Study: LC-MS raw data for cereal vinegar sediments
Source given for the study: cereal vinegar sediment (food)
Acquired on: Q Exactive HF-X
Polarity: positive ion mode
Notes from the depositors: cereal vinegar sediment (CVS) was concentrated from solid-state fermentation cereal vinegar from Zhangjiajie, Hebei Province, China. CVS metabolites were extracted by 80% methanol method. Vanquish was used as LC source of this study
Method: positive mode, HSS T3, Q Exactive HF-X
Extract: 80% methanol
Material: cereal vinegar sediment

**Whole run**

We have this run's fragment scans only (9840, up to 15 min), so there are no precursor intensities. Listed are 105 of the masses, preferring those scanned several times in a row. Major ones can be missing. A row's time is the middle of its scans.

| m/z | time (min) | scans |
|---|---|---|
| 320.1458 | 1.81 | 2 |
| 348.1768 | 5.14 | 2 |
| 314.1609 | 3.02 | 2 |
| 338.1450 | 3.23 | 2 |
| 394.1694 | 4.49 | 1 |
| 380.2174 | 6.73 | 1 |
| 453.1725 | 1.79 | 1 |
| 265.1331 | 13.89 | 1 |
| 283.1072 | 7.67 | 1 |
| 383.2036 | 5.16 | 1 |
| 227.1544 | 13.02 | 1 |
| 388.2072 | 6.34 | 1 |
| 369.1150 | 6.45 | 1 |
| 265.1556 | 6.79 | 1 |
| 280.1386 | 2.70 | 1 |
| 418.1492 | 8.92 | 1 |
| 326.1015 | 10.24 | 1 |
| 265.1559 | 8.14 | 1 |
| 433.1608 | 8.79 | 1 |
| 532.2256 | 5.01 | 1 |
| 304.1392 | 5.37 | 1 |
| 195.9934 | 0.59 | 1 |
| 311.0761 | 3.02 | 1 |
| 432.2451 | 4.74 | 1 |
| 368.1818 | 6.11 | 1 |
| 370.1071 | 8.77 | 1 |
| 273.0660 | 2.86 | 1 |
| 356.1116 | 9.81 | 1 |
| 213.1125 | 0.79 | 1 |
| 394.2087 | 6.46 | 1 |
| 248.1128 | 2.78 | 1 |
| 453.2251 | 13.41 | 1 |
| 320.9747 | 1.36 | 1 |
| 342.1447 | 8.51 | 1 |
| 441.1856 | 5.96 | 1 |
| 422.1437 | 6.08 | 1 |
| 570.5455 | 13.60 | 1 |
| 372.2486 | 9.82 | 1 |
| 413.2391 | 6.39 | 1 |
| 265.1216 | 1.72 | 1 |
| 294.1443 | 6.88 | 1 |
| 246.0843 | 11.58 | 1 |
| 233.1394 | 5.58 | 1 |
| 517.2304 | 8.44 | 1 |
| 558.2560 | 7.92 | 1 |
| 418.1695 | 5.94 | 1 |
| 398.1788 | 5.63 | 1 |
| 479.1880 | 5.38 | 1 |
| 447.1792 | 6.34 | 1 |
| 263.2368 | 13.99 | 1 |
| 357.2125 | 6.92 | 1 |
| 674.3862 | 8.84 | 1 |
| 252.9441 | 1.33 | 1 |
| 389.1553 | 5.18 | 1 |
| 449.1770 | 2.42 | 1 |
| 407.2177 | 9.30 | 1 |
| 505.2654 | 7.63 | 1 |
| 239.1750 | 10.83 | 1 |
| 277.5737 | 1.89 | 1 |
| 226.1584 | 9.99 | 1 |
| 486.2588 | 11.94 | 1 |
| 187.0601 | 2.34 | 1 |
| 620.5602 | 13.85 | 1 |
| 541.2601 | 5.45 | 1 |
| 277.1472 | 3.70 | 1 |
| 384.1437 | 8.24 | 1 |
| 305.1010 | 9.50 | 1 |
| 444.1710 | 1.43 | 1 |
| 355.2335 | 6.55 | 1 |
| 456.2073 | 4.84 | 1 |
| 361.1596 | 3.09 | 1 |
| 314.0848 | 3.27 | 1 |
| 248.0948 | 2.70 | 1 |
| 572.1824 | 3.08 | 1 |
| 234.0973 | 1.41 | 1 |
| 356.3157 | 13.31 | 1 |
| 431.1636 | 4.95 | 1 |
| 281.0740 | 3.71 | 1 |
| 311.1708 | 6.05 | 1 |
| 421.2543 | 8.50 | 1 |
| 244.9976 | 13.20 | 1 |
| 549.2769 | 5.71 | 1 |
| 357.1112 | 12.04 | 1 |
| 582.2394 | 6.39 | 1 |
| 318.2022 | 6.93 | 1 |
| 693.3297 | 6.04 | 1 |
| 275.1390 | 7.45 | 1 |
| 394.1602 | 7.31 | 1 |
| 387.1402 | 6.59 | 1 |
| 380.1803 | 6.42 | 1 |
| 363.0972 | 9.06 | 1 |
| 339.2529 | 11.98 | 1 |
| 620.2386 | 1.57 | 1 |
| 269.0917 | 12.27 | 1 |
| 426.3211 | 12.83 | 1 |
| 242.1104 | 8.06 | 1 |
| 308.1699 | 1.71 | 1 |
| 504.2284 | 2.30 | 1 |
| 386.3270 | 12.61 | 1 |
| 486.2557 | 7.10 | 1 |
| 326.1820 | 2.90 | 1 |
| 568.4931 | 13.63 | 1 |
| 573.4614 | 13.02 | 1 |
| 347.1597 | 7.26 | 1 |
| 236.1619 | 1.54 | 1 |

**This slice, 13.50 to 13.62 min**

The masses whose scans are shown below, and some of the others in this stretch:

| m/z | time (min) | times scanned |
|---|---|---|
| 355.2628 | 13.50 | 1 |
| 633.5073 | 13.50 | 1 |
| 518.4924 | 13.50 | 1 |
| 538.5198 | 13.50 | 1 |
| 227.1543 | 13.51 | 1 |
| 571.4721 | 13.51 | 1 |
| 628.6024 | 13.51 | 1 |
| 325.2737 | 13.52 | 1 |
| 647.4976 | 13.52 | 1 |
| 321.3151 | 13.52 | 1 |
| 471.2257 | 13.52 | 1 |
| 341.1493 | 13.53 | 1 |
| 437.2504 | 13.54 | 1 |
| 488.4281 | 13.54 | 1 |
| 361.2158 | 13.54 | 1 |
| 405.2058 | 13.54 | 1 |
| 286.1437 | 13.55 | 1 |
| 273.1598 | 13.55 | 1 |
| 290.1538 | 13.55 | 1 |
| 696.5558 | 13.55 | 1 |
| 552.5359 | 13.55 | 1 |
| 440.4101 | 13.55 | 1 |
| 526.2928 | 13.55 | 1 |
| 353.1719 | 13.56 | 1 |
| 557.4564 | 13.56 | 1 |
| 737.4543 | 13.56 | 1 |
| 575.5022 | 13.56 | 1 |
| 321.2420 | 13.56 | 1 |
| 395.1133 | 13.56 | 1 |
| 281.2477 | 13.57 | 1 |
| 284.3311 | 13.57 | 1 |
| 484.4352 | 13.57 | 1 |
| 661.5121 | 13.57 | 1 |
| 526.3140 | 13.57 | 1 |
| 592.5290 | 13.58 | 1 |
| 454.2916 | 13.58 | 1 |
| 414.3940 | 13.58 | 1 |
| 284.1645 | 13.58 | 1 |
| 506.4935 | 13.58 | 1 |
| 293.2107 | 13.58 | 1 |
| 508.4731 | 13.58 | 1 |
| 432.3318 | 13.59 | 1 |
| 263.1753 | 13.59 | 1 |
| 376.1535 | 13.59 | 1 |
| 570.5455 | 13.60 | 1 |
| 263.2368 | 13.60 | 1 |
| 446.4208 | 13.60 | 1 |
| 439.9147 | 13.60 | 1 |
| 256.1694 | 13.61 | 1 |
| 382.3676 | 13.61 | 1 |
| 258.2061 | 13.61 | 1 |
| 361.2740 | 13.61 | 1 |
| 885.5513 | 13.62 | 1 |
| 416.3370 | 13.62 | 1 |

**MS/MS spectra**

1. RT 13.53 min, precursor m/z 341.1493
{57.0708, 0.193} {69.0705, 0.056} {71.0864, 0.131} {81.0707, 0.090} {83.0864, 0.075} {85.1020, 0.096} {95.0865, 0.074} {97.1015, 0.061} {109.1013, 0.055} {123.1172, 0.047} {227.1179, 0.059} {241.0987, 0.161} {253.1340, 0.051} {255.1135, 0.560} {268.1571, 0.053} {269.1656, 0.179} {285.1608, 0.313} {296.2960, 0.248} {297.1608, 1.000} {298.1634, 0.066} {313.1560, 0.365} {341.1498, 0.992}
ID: Level 4: C19H20N2O4 | [M+H]+.
Annotated peaks:
- 57.0708 C4H9+
- 69.0705 C5H9+
- 71.0864 C5H11+
- 81.0707 C6H9+
- 83.0864 C6H11+
- 85.1020 C6H13+
- 95.0865 C7H11+
- 97.1015 C7H13+
- 109.1013 C8H13+
- 123.1172 C9H15+
- 241.0987 C14H13N2O2+
- 253.1340 C16H17N2O+
- 255.1135 C15H15N2O2+
- 269.1656 C17H21N2O+
- 285.1608 C17H21N2O2+
- 297.1608 C18H21N2O2+
- 313.1560 C18H21N2O3+
- 341.1498 precursor

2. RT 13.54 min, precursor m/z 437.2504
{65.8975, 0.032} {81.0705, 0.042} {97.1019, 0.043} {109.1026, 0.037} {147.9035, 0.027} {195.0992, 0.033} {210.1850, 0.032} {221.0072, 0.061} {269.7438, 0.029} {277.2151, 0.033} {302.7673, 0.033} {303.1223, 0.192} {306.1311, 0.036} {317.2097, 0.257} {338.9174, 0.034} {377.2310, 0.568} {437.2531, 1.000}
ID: C22H38NaO7+; most likely C22H38O7 as [M+Na]+. No structure assigned.
Annotated peaks:
- 81.0705 C6H9+
- 97.1019 C7H13+
- 109.1026 C8H13+
- 195.0992 C9H16NaO3+
- 277.2151 C16H30NaO2+
- 317.2097 C18H30NaO3+
- 377.2310 C20H34NaO5+
- 437.2531 precursor

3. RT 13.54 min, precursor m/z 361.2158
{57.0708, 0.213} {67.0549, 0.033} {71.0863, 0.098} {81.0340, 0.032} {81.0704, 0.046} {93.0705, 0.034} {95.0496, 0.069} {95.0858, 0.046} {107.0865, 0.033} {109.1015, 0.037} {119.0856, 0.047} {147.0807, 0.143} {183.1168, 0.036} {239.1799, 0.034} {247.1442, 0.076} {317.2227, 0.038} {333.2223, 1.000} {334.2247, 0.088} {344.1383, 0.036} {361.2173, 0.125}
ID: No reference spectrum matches. Tentative formulas, best first: C25H29O2+, score 0.71; C17H33N2O4S+, score 0.12. If C25H29O2+: assigned product ions: 333.2223 C24H29O+, 147.0807 C10H11O+, 119.0856 C9H11+, 95.0858 C7H11+, 95.0496 C6H7O+, 81.0704 C6H9+, 71.0863 C5H11+, 57.0708 C4H9+. Neutral losses: CO to 333.2223.

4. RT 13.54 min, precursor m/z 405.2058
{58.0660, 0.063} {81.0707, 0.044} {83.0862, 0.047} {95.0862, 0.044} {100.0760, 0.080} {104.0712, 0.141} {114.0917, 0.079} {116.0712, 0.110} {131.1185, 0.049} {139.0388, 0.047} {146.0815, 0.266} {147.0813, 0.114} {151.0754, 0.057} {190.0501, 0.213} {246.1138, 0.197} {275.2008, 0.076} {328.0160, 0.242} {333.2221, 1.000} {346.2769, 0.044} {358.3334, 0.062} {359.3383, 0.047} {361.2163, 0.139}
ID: Ion formula probably C26H29O4+. May be an in-source fragment.

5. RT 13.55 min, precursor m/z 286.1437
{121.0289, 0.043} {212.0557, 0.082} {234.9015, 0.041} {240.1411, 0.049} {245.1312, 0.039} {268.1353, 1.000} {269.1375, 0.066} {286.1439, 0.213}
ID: Ion formula C17H20NO3+; adduct and structure open.
Annotated peaks:
- 121.0289 C7H5O2+
- 268.1353 C17H18NO2+
- 286.1439 precursor

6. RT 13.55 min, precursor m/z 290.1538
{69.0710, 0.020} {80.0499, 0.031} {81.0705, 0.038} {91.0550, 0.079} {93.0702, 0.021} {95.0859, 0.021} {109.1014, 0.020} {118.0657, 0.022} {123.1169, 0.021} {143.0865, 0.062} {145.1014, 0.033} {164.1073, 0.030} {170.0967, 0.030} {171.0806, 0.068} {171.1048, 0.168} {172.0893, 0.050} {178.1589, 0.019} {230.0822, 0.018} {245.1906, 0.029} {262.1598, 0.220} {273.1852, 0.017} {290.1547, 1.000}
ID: Level 4: C20H20NO+.
Annotated peaks:
- 69.0710 C5H9+
- 80.0499 C5H6N+
- 81.0705 C6H9+
- 91.0550 C7H7+
- 93.0702 C7H9+
- 95.0859 C7H11+
- 109.1014 C8H13+
- 118.0657 C8H8N+
- 143.0865 C11H11+
- 145.1014 C11H13+
- 164.1073 C10H14NO+
- 170.0967 C12H12N+
- 171.0806 C12H11O+
- 171.1048 C12H13N+•
- 172.0893 C12H12O+•
- 262.1598 C19H20N+
- 290.1547 precursor

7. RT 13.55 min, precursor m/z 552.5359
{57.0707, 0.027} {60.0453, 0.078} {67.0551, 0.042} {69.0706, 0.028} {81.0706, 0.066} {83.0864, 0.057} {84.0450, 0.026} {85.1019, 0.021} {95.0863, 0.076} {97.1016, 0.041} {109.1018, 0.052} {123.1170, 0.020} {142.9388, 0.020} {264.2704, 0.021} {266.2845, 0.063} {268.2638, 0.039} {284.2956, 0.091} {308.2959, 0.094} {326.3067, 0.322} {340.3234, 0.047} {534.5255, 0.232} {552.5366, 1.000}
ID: Ion formula C35H70NO3+; adduct and structure open.
Annotated peaks:
- 57.0707 C4H9+
- 60.0453 C2H6NO+
- 67.0551 C5H7+
- 69.0706 C5H9+
- 81.0706 C6H9+
- 83.0864 C6H11+
- 84.0450 C4H6NO+
- 85.1019 C6H13+
- 95.0863 C7H11+
- 97.1016 C7H13+
- 109.1018 C8H13+
- 123.1170 C9H15+
- 264.2704 C18H34N+
- 268.2638 C17H34NO+
- 284.2956 C18H38NO+
- 308.2959 C20H38NO+
- 326.3067 C20H40NO2+
- 340.3234 C21H42NO2+
- 534.5255 C35H68NO2+
- 552.5366 precursor

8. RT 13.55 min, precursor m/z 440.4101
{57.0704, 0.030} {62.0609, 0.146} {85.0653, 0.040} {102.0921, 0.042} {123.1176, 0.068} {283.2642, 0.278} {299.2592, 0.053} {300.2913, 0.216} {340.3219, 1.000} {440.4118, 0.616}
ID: C27H54NO3+; most likely C27H53NO3 as [M+H]+. No structure assigned. Likely class: Fatty Acyls.
Structure candidates for C27H53NO3 [M+H]+, most likely first:
- CCCCCCCCCCCCCCCC(=O)OCCN1C(C)(C)CC(O)CC1(C)C (in silico) 0.20
- other 0.80
Annotated peaks:
- 62.0609 C2H8NO+
- 85.0653 C5H9O+
- 102.0921 C5H12NO+
- 123.1176 C9H15+
- 283.2642 C18H35O2+
- 299.2592 C18H35O3+
- 300.2913 C18H38NO2+
- 340.3219 C21H42NO2+
- 440.4118 precursor

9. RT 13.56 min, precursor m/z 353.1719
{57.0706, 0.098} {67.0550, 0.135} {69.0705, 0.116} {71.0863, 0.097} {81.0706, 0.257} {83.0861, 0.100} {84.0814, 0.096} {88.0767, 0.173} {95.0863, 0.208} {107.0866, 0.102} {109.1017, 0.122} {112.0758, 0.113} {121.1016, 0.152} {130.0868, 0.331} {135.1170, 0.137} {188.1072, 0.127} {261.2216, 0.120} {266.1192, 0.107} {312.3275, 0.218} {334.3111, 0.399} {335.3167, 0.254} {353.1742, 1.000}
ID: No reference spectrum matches. No formula scored well. Low-mass fragments fit 135.1170 C10H15+, 130.0868 C6H12NO2+, 121.1016 C9H13+, 112.0758 C6H10NO+, 109.1017 C8H13+, 107.0866 C8H11+, 95.0863 C7H11+, 84.0814 C5H10N+, 83.0861 C6H11+, 81.0706 C6H9+, 71.0863 C5H11+, 69.0705 C5H9+, 67.0550 C5H7+, 57.0706 C4H9+.

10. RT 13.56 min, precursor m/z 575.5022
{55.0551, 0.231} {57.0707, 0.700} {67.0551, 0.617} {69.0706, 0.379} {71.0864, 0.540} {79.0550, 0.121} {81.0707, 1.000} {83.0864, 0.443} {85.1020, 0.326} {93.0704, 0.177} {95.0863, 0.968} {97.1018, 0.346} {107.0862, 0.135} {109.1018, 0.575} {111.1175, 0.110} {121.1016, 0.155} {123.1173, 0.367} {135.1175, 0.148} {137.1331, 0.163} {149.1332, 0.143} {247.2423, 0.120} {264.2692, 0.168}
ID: C37H67O4+; most likely C37H68O5 as [M+H-H2O]+. No structure assigned.
Annotated peaks:
- 55.0551 C4H7+
- 57.0707 C4H9+
- 67.0551 C5H7+
- 69.0706 C5H9+
- 71.0864 C5H11+
- 79.0550 C6H7+
- 81.0707 C6H9+
- 83.0864 C6H11+
- 85.1020 C6H13+
- 93.0704 C7H9+
- 95.0863 C7H11+
- 97.1018 C7H13+
- 107.0862 C8H11+
- 109.1018 C8H13+
- 111.1175 C8H15+
- 121.1016 C9H13+
- 123.1173 C9H15+
- 135.1175 C10H15+
- 137.1331 C10H17+
- 149.1332 C11H17+
- 247.2423 C18H31+

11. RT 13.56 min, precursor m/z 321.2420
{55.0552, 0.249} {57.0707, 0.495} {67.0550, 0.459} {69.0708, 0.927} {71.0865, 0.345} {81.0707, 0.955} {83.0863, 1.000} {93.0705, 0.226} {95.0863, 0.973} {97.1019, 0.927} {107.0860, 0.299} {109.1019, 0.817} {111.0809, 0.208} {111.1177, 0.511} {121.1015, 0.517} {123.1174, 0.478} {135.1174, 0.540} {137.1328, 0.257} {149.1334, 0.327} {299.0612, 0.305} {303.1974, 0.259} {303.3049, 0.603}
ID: Ion formula C20H33O3+; adduct and structure open.
Annotated peaks:
- 55.0552 C4H7+
- 57.0707 C4H9+
- 67.0550 C5H7+
- 69.0708 C5H9+
- 71.0865 C5H11+
- 81.0707 C6H9+
- 83.0863 C6H11+
- 93.0705 C7H9+
- 95.0863 C7H11+
- 97.1019 C7H13+
- 107.0860 C8H11+
- 109.1019 C8H13+
- 111.0809 C7H11O+
- 111.1177 C8H15+
- 121.1015 C9H13+
- 123.1174 C9H15+
- 135.1174 C10H15+
- 137.1328 C10H17+
- 149.1334 C11H17+

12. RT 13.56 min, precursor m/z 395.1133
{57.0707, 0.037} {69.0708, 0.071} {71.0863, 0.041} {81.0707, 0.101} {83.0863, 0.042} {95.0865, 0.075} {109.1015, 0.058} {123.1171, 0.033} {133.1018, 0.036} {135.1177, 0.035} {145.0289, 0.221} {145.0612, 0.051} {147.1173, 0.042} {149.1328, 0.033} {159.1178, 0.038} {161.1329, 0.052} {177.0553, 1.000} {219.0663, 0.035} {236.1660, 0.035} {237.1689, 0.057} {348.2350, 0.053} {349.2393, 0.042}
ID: Ion formula probably C22H19O7+.
Annotated peaks:
- 69.0708 C5H9+
- 81.0707 C6H9+
- 83.0863 C6H11+
- 95.0865 C7H11+
- 145.0289 C9H5O2+
- 177.0553 C10H9O3+

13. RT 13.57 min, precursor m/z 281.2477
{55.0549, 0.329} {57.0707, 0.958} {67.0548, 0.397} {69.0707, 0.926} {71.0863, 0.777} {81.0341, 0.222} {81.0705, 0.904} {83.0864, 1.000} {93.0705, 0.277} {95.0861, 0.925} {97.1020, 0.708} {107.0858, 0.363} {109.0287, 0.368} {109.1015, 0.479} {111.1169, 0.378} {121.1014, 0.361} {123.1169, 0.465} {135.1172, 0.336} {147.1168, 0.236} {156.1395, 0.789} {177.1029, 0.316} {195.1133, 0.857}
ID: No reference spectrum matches. No formula scored well. Low-mass fragments fit 135.1172 C10H15+, 123.1169 C9H15+, 121.1014 C9H13+, 111.1169 C8H15+, 109.1015 C8H13+, 107.0858 C8H11+, 97.1020 C7H13+, 95.0861 C7H11+, 93.0705 C7H9+, 83.0864 C6H11+, 81.0705 C6H9+, 81.0341 C5H5O+, 71.0863 C5H11+, 69.0707 C5H9+, 67.0548 C5H7+, 55.0549 C4H7+.

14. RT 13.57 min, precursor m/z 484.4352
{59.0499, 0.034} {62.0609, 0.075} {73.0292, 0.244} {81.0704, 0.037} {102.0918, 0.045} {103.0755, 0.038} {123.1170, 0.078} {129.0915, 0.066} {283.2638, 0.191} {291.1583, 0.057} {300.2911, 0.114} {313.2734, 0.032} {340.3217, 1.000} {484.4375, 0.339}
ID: Ion formula C29H58NO4+; adduct and structure open. Likely class: Fatty Acyls.
Annotated peaks:
- 62.0609 C2H8NO+
- 73.0292 C3H5O2+
- 102.0918 C5H12NO+
- 123.1170 C9H15+
- 129.0915 C7H13O2+
- 283.2638 C18H35O2+
- 300.2911 C18H38NO2+
- 340.3217 C21H42NO2+
- 484.4375 precursor

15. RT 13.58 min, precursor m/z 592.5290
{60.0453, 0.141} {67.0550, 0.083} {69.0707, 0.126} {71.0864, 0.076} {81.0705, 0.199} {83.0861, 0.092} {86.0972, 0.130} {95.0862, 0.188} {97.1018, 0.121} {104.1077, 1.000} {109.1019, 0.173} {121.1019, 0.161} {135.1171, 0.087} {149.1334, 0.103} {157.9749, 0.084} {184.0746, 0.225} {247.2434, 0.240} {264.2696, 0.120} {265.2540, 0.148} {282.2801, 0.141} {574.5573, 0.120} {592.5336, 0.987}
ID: Ion formula probably C37H70NO4+. This ion alone may not settle the call.
Annotated peaks:
- 67.0550 C5H7+
- 69.0707 C5H9+
- 71.0864 C5H11+
- 81.0705 C6H9+
- 83.0861 C6H11+
- 95.0862 C7H11+
- 97.1018 C7H13+
- 109.1019 C8H13+
- 121.1019 C9H13+
- 135.1171 C10H15+
- 149.1334 C11H17+
- 247.2434 C18H31+
- 264.2696 C18H34N+
- 265.2540 C18H33O+
- 282.2801 C18H36NO+
- 592.5336 precursor

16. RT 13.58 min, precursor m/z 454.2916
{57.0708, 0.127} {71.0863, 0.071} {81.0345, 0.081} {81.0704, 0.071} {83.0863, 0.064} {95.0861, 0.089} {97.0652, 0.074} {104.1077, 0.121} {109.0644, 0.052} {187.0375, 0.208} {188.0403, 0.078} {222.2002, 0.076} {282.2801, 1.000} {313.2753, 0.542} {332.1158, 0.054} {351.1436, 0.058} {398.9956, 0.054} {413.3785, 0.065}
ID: Level 3: LPE 16:0 | C21H44NO7P | [M+H]+. Branching and the place of the chain on the backbone are not determined.
Annotated peaks:
- 57.0708 C4H9+
- 71.0863 C5H11+
- 81.0345 C5H5O+
- 81.0704 C6H9+
- 83.0863 C6H11+
- 95.0861 C7H11+
- 97.0652 C6H9O+
- 109.0644 C7H9O+
- 187.0375 C4H12O6P+
- 282.2801 C18H36NO+
- 313.2753 C19H37O3+

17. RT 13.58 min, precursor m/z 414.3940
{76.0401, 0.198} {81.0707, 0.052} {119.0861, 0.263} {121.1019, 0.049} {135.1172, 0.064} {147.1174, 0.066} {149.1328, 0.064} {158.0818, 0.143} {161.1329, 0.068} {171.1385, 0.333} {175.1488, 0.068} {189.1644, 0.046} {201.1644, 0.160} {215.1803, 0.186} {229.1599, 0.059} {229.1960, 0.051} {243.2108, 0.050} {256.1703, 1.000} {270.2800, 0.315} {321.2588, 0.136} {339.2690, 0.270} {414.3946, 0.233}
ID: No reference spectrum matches. No formula scored well. Low-mass fragments fit 171.1385 C10H19O2+, 161.1329 C12H17+, 158.0818 C7H12NO3+, 149.1328 C11H17+, 147.1174 C11H15+, 135.1172 C10H15+, 119.0861 C9H11+, 81.0707 C6H9+, 76.0401 C2H6NO2+.

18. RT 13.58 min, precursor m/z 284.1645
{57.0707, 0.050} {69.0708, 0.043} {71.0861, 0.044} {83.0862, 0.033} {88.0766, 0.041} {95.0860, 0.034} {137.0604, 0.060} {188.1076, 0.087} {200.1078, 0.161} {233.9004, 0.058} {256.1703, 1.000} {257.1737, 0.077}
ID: Ion formula C18H22NO2+; adduct and structure open.
Annotated peaks:
- 57.0707 C4H9+
- 69.0708 C5H9+
- 71.0861 C5H11+
- 88.0766 C4H10NO+
- 137.0604 C8H9O2+
- 188.1076 C12H14NO+
- 200.1078 C13H14NO+
- 256.1703 C17H22NO+

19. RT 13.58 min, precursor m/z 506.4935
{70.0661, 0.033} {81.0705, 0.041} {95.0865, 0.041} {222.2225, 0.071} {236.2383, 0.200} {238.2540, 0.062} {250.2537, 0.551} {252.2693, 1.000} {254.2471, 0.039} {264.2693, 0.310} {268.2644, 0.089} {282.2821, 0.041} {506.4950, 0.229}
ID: Ion formula C33H64NO2+; adduct and structure open.
Annotated peaks:
- 81.0705 C6H9+
- 95.0865 C7H11+
- 222.2225 C15H28N+
- 236.2383 C16H30N+
- 238.2540 C16H32N+
- 250.2537 C17H32N+
- 252.2693 C17H34N+
- 264.2693 C18H34N+
- 268.2644 C17H34NO+
- 506.4950 precursor

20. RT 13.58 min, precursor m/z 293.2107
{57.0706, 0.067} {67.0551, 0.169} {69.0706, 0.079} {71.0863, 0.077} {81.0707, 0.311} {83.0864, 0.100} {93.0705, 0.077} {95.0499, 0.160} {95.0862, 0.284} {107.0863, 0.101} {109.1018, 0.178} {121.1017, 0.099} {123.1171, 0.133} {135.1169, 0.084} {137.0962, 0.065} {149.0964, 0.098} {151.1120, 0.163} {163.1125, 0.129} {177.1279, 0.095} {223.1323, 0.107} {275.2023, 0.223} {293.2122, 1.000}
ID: Ion formula C18H29O3+; adduct and structure open. Likely class: Fatty Acyls.
Annotated peaks:
- 57.0706 C4H9+
- 67.0551 C5H7+
- 69.0706 C5H9+
- 71.0863 C5H11+
- 81.0707 C6H9+
- 83.0864 C6H11+
- 93.0705 C7H9+
- 95.0499 C6H7O+
- 95.0862 C7H11+
- 107.0863 C8H11+
- 109.1018 C8H13+
- 121.1017 C9H13+
- 123.1171 C9H15+
- 135.1169 C10H15+
- 137.0962 C9H13O+
- 149.0964 C10H13O+
- 151.1120 C10H15O+
- 163.1125 C11H15O+
- 177.1279 C12H17O+
- 275.2023 C18H27O2+
- 293.2122 precursor

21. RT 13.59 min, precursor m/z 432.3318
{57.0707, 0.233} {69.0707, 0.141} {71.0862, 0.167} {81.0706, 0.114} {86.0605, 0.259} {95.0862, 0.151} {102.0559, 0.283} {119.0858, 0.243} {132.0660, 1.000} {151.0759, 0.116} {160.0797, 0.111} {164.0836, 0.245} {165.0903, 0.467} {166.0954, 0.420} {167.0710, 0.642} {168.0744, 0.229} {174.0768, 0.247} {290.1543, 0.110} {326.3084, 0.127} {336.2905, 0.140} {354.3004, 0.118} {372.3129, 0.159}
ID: Ion formula probably C23H46NO6+.
Annotated peaks:
- 57.0707 C4H9+
- 69.0707 C5H9+
- 71.0862 C5H11+
- 81.0706 C6H9+
- 95.0862 C7H11+
- 119.0858 C9H11+
- 151.0759 C9H11O2+
- 164.0836 C10H12O2+•
- 167.0710 C9H11O3+
- 174.0768 C7H12NO4+
- 336.2905 C21H38NO2+
- 372.3129 C21H42NO4+

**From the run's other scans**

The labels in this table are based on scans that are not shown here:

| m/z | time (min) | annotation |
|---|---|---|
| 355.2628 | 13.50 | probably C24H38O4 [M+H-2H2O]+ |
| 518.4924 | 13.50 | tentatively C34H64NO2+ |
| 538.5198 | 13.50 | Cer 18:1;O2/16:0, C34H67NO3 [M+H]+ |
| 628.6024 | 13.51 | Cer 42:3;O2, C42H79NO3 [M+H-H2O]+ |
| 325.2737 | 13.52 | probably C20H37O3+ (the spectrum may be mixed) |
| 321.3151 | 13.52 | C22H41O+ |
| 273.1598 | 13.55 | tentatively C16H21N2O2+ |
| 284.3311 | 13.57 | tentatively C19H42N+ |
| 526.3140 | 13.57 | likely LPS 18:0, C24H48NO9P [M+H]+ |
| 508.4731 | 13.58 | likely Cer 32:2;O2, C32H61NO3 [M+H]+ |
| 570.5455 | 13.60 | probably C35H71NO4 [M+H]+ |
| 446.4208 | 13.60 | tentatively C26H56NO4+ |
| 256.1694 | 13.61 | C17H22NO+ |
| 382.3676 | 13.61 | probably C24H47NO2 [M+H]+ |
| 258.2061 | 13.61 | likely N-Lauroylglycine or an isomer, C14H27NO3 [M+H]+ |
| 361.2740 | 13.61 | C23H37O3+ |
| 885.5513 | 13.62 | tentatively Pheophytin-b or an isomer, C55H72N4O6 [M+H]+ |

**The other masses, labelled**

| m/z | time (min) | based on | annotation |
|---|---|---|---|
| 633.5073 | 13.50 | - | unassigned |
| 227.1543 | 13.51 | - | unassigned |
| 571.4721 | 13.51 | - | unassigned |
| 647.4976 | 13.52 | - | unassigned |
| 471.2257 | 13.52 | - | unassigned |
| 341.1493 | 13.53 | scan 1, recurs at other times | probably C19H20N2O4 [M+H]+ (perhaps background, or a peak's tail) |
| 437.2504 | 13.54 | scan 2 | probably C22H38O7 [M+Na]+ |
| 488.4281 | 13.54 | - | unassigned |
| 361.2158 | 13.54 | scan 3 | unassigned |
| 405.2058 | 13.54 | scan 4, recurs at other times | tentatively C26H29O4+ (perhaps background, or a peak's tail) |
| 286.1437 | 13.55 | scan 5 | C17H20NO3+ |
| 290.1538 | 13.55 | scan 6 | C20H20NO+ |
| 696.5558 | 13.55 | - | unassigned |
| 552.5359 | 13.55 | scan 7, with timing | probably [M+H-H2O]+ of the molecule that gives 570.5455 (C35H71NO4) |
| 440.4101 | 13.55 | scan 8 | probably C27H53NO3 [M+H]+ |
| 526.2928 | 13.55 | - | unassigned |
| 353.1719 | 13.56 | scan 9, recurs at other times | unassigned (perhaps background, or a peak's tail) |
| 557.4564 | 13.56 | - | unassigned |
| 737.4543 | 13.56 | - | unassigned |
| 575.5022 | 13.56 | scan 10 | probably C37H68O5 [M+H-H2O]+ |
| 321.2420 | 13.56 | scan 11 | C20H33O3+ |
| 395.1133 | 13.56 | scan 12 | tentatively C22H19O7+ |
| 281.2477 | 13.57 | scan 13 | unassigned |
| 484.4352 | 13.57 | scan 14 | C29H58NO4+ |
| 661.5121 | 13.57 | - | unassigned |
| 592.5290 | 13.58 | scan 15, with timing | tentatively C37H70NO4+, though it may just be [M+Na]+ of the molecule that gives 570.5455 (C35H71NO4) |
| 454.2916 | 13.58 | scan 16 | LPE 16:0, C21H44NO7P [M+H]+ |
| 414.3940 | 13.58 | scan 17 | unassigned |
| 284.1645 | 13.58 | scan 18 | C18H22NO2+ |
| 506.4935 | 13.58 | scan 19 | C33H64NO2+ |
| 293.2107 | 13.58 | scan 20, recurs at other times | C18H29O3+ (perhaps background, or a peak's tail) |
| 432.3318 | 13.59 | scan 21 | tentatively C23H46NO6+ |
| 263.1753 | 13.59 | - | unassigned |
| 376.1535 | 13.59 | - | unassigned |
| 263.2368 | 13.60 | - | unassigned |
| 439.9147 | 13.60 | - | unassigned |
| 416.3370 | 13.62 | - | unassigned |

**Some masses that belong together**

- At 13.60 min, 2 masses probably come from one molecule, C35H71NO4: 570.5455 [M+H]+ and 552.5359 [M+H-H2O]+.